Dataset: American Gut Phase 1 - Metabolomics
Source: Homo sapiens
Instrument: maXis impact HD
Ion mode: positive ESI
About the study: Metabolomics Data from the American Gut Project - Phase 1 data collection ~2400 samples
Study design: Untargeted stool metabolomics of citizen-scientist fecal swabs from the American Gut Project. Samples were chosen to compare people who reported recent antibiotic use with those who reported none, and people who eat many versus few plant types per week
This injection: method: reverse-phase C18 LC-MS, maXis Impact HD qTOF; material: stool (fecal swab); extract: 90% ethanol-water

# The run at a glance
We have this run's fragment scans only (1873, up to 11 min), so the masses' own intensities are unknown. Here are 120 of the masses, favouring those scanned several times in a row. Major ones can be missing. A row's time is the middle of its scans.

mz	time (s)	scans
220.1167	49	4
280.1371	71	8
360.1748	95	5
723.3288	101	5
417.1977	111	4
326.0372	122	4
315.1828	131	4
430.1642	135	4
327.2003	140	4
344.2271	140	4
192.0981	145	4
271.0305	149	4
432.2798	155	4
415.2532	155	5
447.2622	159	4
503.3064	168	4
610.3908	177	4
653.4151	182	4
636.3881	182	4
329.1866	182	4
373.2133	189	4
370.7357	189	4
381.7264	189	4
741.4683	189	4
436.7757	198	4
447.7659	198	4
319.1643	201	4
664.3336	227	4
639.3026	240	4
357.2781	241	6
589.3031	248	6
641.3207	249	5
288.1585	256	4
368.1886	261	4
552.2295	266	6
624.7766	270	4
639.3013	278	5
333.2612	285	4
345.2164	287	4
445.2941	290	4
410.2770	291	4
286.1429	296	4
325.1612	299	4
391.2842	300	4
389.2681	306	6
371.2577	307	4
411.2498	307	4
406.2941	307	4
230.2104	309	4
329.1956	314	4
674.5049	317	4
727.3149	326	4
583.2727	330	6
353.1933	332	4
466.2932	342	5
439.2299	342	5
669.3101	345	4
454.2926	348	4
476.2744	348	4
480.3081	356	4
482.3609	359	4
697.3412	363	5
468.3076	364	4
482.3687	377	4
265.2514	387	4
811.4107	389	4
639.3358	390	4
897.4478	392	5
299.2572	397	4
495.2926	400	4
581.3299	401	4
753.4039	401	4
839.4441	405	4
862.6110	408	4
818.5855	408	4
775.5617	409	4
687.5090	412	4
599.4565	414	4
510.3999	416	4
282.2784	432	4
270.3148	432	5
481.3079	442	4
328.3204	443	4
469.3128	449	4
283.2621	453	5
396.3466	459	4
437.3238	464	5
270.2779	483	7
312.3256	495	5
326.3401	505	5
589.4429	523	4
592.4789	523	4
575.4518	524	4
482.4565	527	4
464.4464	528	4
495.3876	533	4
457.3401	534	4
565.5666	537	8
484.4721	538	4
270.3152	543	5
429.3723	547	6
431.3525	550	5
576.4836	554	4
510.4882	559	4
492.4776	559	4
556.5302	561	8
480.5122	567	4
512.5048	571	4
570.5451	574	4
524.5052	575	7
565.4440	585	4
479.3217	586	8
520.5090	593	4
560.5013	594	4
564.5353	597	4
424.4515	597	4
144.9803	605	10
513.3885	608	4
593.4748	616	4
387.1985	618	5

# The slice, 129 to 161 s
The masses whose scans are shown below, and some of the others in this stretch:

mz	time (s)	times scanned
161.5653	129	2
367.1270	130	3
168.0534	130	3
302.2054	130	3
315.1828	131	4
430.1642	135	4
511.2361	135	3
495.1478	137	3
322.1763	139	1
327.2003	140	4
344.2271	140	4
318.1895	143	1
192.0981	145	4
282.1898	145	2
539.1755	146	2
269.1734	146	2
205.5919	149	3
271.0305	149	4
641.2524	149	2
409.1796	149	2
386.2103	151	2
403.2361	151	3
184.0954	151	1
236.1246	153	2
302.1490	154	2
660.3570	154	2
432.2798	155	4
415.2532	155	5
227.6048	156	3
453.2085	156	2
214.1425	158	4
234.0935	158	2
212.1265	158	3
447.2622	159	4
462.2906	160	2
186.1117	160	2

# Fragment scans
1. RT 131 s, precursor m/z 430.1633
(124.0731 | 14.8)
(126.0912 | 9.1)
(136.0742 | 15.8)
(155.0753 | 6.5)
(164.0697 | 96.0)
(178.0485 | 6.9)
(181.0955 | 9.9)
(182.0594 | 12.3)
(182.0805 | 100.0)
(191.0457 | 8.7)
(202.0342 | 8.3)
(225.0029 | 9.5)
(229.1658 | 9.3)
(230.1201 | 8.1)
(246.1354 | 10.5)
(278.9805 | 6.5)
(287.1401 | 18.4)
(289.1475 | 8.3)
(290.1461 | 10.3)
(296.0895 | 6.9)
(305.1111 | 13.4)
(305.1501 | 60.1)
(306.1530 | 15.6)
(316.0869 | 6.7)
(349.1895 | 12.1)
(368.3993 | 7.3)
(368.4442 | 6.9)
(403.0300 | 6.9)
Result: By mass alone: 126.0912 C7H12NO+. Ranked ion formulas (unconfirmed): C18H28N3O7S+ 0.11. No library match.

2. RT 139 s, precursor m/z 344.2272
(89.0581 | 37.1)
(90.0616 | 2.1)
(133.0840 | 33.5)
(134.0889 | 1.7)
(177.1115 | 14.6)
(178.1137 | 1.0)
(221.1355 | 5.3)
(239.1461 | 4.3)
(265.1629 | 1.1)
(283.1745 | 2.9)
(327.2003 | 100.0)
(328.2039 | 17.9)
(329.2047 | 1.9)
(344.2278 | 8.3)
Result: heptaethylene glycol, OCCOCCOCCOCCOCCOCCOCCO; C14H30O8, [M+NH4]+. No standard was run. (p = 0.97). Class: Organooxygen compounds.
Fragment ions: 89.0581 C4H9O2+ | 133.0840 C6H13O3+ | 177.1115 C8H17O4+ | 239.1461 C10H23O6+ (loss of C4H11NO2) | 327.2003 C14H31O8+ (loss of NH3) | 344.2278 C14H34NO8+ (precursor)
Structure candidates for C14H30O8 [M+NH4]+, most likely first: 0.97 heptaethylene glycol, OCCOCCOCCOCCOCCOCCOCCO | 0.03 something else

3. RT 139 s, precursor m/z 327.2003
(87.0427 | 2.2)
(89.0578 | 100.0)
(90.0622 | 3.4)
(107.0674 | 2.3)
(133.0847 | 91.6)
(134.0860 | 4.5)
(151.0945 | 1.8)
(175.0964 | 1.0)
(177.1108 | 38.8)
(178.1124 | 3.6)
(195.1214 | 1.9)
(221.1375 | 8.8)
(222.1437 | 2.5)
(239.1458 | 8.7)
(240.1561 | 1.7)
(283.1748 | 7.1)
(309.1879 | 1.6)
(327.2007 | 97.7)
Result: Appears at about the same time as scan 2, and together they fit one molecule, C14H30O8, as [M+NH4]+ there and [M+H]+ here. That would make the ion C14H31O8+.
Fragment ions: 89.0578 C4H9O2+ | 133.0847 C6H13O3+ (loss of C8H18O5) | 177.1108 C8H17O4+ (loss of C6H14O4) | 221.1375 C10H21O5+ (loss of C4H10O3) | 239.1458 C10H23O6+ (loss of C4H8O2) | 283.1748 C12H27O7+ (loss of C2H4O) | 327.2007 C14H31O8+ (precursor)

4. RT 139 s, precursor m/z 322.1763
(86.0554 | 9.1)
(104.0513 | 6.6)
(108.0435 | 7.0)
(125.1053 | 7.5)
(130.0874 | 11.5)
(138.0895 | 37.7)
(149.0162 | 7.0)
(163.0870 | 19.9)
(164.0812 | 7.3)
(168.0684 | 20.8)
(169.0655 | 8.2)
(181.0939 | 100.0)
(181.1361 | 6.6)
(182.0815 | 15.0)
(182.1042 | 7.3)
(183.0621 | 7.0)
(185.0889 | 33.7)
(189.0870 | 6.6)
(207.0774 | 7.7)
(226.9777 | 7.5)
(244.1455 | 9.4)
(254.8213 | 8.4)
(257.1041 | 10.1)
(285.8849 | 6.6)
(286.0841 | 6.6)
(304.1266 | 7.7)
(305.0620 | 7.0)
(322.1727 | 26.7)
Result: Ion formula probably C16H24N3O4+. A better scan would help confirm this.

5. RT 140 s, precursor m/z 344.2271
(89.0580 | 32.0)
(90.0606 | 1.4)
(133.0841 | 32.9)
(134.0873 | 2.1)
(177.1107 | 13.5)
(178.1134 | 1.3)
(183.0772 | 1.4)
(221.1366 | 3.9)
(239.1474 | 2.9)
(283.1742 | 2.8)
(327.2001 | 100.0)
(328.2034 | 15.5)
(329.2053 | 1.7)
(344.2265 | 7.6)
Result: heptaethylene glycol, OCCOCCOCCOCCOCCOCCOCCO; C14H30O8, [M+NH4]+. No standard was run. (p = 0.97). Class: Organooxygen compounds.
Fragment ions: 89.0580 C4H9O2+ | 133.0841 C6H13O3+ | 177.1107 C8H17O4+ | 327.2001 C14H31O8+ (loss of NH3) | 344.2265 C14H34NO8+ (precursor)
Structure candidates for C14H30O8 [M+NH4]+, most likely first: 0.97 heptaethylene glycol, OCCOCCOCCOCCOCCOCCOCCO | 0.03 something else

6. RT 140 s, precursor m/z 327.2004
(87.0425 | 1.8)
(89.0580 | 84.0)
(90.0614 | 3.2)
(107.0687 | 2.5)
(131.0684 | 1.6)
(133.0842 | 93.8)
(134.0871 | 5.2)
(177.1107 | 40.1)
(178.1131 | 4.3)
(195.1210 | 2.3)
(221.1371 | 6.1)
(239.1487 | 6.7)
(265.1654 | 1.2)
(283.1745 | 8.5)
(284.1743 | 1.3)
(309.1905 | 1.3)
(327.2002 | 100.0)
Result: Appears at about the same time as scan 2, and together they fit one molecule, C14H30O8, as [M+NH4]+ there and [M+H]+ here. That would make the ion C14H31O8+.
Fragment ions: 89.0580 C4H9O2+ | 133.0842 C6H13O3+ (loss of C8H18O5) | 177.1107 C8H17O4+ (loss of C6H14O4) | 221.1371 C10H21O5+ (loss of C4H10O3) | 239.1487 C10H23O6+ (loss of C4H8O2) | 283.1745 C12H27O7+ (loss of C2H4O) | 327.2002 C14H31O8+ (precursor)

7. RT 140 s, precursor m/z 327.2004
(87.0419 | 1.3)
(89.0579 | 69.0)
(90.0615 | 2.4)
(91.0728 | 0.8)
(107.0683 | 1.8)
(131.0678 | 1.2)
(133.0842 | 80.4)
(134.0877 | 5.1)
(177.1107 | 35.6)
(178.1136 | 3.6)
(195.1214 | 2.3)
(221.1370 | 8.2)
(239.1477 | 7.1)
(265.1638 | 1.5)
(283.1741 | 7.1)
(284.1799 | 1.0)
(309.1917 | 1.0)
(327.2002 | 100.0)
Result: Appears at about the same time as scan 2, and together they fit one molecule, C14H30O8, as [M+NH4]+ there and [M+H]+ here. The ion is then C14H31O8+.
Fragment ions: 89.0579 C4H9O2+ | 133.0842 C6H13O3+ (loss of C8H18O5) | 177.1107 C8H17O4+ (loss of C6H14O4) | 221.1370 C10H21O5+ (loss of C4H10O3) | 239.1477 C10H23O6+ (loss of C4H8O2) | 283.1741 C12H27O7+ (loss of C2H4O) | 327.2002 C14H31O8+ (precursor)

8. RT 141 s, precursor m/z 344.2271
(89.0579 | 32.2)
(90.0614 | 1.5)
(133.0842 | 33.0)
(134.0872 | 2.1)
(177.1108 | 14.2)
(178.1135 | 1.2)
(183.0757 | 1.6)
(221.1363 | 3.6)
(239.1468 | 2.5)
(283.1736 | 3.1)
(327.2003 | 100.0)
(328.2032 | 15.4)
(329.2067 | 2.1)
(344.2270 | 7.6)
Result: heptaethylene glycol, OCCOCCOCCOCCOCCOCCOCCO; C14H30O8, [M+NH4]+. No standard was run. (p = 0.97). Class: Organooxygen compounds.
Fragment ions: 89.0579 C4H9O2+ | 133.0842 C6H13O3+ | 177.1108 C8H17O4+ | 327.2003 C14H31O8+ (loss of NH3) | 344.2270 C14H34NO8+ (precursor)
Structure candidates for C14H30O8 [M+NH4]+, most likely first: 0.97 heptaethylene glycol, OCCOCCOCCOCCOCCOCCOCCO | 0.03 something else

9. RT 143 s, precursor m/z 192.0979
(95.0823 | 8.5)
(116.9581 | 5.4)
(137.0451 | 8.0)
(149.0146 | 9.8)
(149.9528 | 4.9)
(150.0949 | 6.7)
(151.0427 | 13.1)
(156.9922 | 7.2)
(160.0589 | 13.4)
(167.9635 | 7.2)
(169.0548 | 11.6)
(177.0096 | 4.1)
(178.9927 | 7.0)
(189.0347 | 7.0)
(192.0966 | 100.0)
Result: Ion formula probably C9H15NNaO2+. Another ion of the same compound would help confirm this.

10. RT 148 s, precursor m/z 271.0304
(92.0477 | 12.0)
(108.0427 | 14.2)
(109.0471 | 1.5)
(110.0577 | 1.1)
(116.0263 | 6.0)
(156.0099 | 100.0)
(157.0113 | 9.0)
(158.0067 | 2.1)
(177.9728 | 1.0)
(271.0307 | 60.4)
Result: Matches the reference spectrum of sulfamethizole. Formula C9H10N4O2S2, ion [M+H]+, structure Cc1nnc(NS(=O)(=O)c2ccc(N)cc2)s1. Belongs to Benzenoids > Benzene and substituted derivatives.
Fragment ions: 92.0477 C6H6N+ (loss of C3H5N3O2S2) | 108.0427 C6H6NO+ (loss of C3H5N3OS2) | 116.0263 C3H6N3S+ (loss of C6H5NO2S) | 156.0099 C6H6NO2S+ (loss of C3H5N3S) | 158.0067 C6H8NS2+ (loss of C3H3N3O2) | 271.0307 C9H11N4O2S2+ (precursor)

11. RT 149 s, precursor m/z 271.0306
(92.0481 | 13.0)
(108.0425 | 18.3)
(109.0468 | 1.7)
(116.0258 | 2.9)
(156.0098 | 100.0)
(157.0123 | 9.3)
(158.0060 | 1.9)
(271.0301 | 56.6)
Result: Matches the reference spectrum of sulfamethizole. Formula C9H10N4O2S2, ion [M+H]+, structure Cc1nnc(NS(=O)(=O)c2ccc(N)cc2)s1. Belongs to Benzenoids > Benzene and substituted derivatives.
Fragment ions: 92.0481 C6H6N+ (loss of C3H5N3O2S2) | 108.0425 C6H6NO+ (loss of C3H5N3OS2) | 116.0258 C3H6N3S+ (loss of C6H5NO2S) | 156.0098 C6H6NO2S+ (loss of C3H5N3S) | 271.0301 C9H11N4O2S2+ (precursor)

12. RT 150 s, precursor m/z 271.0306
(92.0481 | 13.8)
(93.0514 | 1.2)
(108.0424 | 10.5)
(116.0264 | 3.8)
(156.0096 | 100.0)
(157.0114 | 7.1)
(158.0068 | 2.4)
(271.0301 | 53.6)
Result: Neutral formula C9H10N4O2S2 ([M+H]+); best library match sulfamethizole, SMILES Cc1nnc(NS(=O)(=O)c2ccc(N)cc2)s1. (Benzene and substituted derivatives).
Fragment ions: 92.0481 C6H6N+ (loss of C3H5N3O2S2) | 116.0264 C3H6N3S+ (loss of C6H5NO2S) | 156.0096 C6H6NO2S+ (loss of C3H5N3S) | 158.0068 C6H8NS2+ (loss of C3H3N3O2) | 271.0301 C9H11N4O2S2+ (precursor)

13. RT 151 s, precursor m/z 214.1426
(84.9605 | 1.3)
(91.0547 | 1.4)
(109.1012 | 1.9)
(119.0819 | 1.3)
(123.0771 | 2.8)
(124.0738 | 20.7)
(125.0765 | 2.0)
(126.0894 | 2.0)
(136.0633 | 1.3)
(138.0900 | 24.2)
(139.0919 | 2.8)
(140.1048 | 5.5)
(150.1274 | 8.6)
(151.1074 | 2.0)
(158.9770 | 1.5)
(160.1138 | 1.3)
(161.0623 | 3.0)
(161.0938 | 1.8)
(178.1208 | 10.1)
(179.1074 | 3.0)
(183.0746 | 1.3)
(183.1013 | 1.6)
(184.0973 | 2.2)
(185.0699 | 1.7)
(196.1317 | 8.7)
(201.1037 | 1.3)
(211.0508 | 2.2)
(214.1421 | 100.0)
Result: The ion is C11H20NO3+. (p = 1.00).
Fragment ions: 109.1012 C8H13+ (loss of C3H7NO3) | 124.0738 C7H10NO+ (loss of C4H10O2) | 126.0894 C7H12NO+ (loss of C4H8O2) | 138.0900 C8H12NO+ (loss of C3H8O2) | 140.1048 C8H14NO+ (loss of C3H6O2) | 150.1274 C10H16N+ (loss of CH2O2 + H2O) | 161.0938 C11H13O+ (loss of 2 H2O + NH3) | 178.1208 C11H16NO+ (loss of 2 H2O) | 183.1013 C10H15O3+ (loss of CH5N) | 196.1317 C11H18NO2+ (loss of H2O) | 214.1421 C11H20NO3+ (precursor)

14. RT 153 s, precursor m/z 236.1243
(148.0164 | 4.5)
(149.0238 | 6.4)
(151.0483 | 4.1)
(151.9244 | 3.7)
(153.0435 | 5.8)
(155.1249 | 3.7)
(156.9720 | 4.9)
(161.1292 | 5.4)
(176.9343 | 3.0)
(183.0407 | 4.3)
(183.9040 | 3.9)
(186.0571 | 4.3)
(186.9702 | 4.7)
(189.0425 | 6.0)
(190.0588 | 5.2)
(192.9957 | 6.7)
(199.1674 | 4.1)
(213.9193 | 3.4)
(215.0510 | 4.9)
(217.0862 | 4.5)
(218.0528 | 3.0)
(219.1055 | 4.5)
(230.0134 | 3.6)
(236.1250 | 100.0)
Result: The ion is C11H19NNaO3+. Another ion of the same compound would help confirm this.

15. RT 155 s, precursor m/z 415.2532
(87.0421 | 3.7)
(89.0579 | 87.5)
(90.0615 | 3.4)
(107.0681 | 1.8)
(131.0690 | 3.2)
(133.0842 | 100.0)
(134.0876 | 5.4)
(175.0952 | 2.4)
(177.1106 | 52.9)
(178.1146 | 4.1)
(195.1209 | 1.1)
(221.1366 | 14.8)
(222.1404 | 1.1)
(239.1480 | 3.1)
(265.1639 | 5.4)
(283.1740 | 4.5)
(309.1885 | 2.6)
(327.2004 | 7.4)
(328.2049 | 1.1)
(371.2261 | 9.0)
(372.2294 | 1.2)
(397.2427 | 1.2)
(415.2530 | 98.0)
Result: Neutral formula C18H38O10 ([M+H]+); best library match Nonaethylene glycol, SMILES OCCOCCOCCOCCOCCOCCOCCOCCOCCO. Class: Organic oxygen compounds / Organooxygen compounds.
Fragment ions: 87.0421 C4H7O2+ | 89.0579 C4H9O2+ | 107.0681 C4H11O3+ | 131.0690 C6H11O3+ | 133.0842 C6H13O3+ | 175.0952 C8H15O4+ | 177.1106 C8H17O4+ | 195.1209 C8H19O5+ | 221.1366 C10H21O5+ (loss of C8H18O5) | 239.1480 C10H23O6+ (loss of C8H16O4) | 265.1639 C12H25O6+ (loss of C6H14O4) | 283.1740 C12H27O7+ (loss of C6H12O3) | 309.1885 C14H29O7+ (loss of C4H10O3) | 327.2004 C14H31O8+ (loss of C4H8O2) | 371.2261 C16H35O9+ (loss of C2H4O) | 397.2427 C18H37O9+ (loss of H2O) | 415.2530 C18H39O10+ (precursor)

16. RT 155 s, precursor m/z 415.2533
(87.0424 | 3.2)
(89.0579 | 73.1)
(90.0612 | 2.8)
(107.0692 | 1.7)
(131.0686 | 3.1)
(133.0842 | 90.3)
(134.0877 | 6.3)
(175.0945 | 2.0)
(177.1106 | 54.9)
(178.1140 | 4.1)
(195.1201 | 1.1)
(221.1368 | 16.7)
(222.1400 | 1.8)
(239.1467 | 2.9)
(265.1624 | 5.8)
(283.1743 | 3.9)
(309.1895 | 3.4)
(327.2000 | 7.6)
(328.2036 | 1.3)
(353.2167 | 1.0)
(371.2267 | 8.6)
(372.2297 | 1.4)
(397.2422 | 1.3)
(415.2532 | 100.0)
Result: [M+H]+ of Nonaethylene glycol (C18H38O10); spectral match. OCCOCCOCCOCCOCCOCCOCCOCCOCCO. (Organooxygen compounds).
Fragment ions: 87.0424 C4H7O2+ | 89.0579 C4H9O2+ | 107.0692 C4H11O3+ | 131.0686 C6H11O3+ | 133.0842 C6H13O3+ | 175.0945 C8H15O4+ | 177.1106 C8H17O4+ | 195.1201 C8H19O5+ | 221.1368 C10H21O5+ (loss of C8H18O5) | 239.1467 C10H23O6+ (loss of C8H16O4) | 265.1624 C12H25O6+ (loss of C6H14O4) | 283.1743 C12H27O7+ (loss of C6H12O3) | 309.1895 C14H29O7+ (loss of C4H10O3) | 327.2000 C14H31O8+ (loss of C4H8O2) | 371.2267 C16H35O9+ (loss of C2H4O) | 397.2422 C18H37O9+ (loss of H2O) | 415.2532 C18H39O10+ (precursor)

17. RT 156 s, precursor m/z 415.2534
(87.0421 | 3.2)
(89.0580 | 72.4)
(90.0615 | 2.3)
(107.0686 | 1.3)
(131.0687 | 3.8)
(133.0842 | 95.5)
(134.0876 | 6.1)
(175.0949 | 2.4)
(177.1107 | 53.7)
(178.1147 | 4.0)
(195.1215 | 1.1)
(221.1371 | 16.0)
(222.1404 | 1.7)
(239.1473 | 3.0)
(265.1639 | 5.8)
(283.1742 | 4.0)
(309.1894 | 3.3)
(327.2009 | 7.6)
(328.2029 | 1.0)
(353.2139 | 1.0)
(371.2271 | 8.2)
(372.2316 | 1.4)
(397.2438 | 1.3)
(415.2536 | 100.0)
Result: Level 2: Nonaethylene glycol | C18H38O10 | [M+H]+ | OCCOCCOCCOCCOCCOCCOCCOCCOCCO. (Organic oxygen compounds / Organooxygen compounds).
Fragment ions: 87.0421 C4H7O2+ | 89.0580 C4H9O2+ | 107.0686 C4H11O3+ | 131.0687 C6H11O3+ | 133.0842 C6H13O3+ | 175.0949 C8H15O4+ | 177.1107 C8H17O4+ | 195.1215 C8H19O5+ | 221.1371 C10H21O5+ (loss of C8H18O5) | 239.1473 C10H23O6+ (loss of C8H16O4) | 265.1639 C12H25O6+ (loss of C6H14O4) | 283.1742 C12H27O7+ (loss of C6H12O3) | 309.1894 C14H29O7+ (loss of C4H10O3) | 327.2009 C14H31O8+ (loss of C4H8O2) | 353.2139 C16H33O8+ (loss of C2H6O2) | 371.2271 C16H35O9+ (loss of C2H4O) | 415.2536 C18H39O10+ (precursor)

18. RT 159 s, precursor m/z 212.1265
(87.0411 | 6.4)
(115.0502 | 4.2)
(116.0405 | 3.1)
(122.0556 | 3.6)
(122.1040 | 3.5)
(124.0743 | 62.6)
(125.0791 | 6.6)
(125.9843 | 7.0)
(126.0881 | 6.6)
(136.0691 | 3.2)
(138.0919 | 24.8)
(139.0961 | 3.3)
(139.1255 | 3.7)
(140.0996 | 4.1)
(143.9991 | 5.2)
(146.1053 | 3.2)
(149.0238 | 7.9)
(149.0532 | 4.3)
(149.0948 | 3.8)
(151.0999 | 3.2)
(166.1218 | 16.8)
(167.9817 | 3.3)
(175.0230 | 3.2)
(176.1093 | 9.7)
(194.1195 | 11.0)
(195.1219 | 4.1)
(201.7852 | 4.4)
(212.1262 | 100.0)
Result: Ion formula probably C11H18NO3+.

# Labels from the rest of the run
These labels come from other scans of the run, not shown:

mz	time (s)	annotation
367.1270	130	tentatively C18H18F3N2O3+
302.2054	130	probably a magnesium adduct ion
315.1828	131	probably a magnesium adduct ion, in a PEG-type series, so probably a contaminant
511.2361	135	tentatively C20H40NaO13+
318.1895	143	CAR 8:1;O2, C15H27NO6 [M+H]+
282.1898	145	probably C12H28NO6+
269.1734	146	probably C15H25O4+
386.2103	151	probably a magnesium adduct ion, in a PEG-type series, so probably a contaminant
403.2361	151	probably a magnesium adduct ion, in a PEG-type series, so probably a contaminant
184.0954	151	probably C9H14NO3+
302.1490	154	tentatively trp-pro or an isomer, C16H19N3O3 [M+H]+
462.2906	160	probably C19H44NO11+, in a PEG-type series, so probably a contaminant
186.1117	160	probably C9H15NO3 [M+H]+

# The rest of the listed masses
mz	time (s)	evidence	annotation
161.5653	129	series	probably a PEG-type polymer or detergent, one of a series with steps of C2H4O
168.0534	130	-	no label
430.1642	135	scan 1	no label
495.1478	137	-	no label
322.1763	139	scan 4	tentatively C16H24N3O4+
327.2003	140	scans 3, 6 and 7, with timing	probably [M+H]+ of the molecule that gives 344.2271 (heptaethylene glycol), usually a lab contaminant
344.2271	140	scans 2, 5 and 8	heptaethylene glycol, C14H30O8 [M+NH4]+, usually a lab contaminant
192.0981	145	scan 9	tentatively C9H15NNaO2+
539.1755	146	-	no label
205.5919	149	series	probably a PEG-type polymer or detergent, one of a series with steps of C2H4O
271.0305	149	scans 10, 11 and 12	putatively sulfamethizole, C9H10N4O2S2 [M+H]+, often an added standard
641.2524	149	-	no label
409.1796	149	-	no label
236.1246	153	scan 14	probably C11H19NNaO3+
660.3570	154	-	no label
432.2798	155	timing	probably [M+NH4]+ of the molecule that gives 415.2532 (putatively Nonaethylene glycol), usually a lab contaminant
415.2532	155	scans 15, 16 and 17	putatively Nonaethylene glycol, C18H38O10 [M+H]+, usually a lab contaminant
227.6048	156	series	probably a PEG-type polymer or detergent, one of a series with steps of C2H4O
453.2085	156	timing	probably [M+K]+ of the molecule that gives 415.2532 (putatively Nonaethylene glycol), usually a lab contaminant
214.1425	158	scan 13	C11H20NO3+
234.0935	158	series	probably a PEG-type polymer or detergent, one of a series with steps of C2H4O
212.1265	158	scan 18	tentatively C11H18NO3+
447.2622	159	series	probably a PEG-type polymer or detergent, one of a series with steps of C2H4O

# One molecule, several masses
- At 140 s, 2 masses probably come from one molecule, heptaethylene glycol (C14H30O8), usually a lab contaminant: 344.2271 [M+NH4]+ and 327.2003 [M+H]+.
- At 155 s, 3 masses probably come from one molecule, putatively Nonaethylene glycol (C18H38O10), usually a lab contaminant: 415.2532 [M+H]+, 432.2798 [M+NH4]+ and 453.2085 [M+K]+.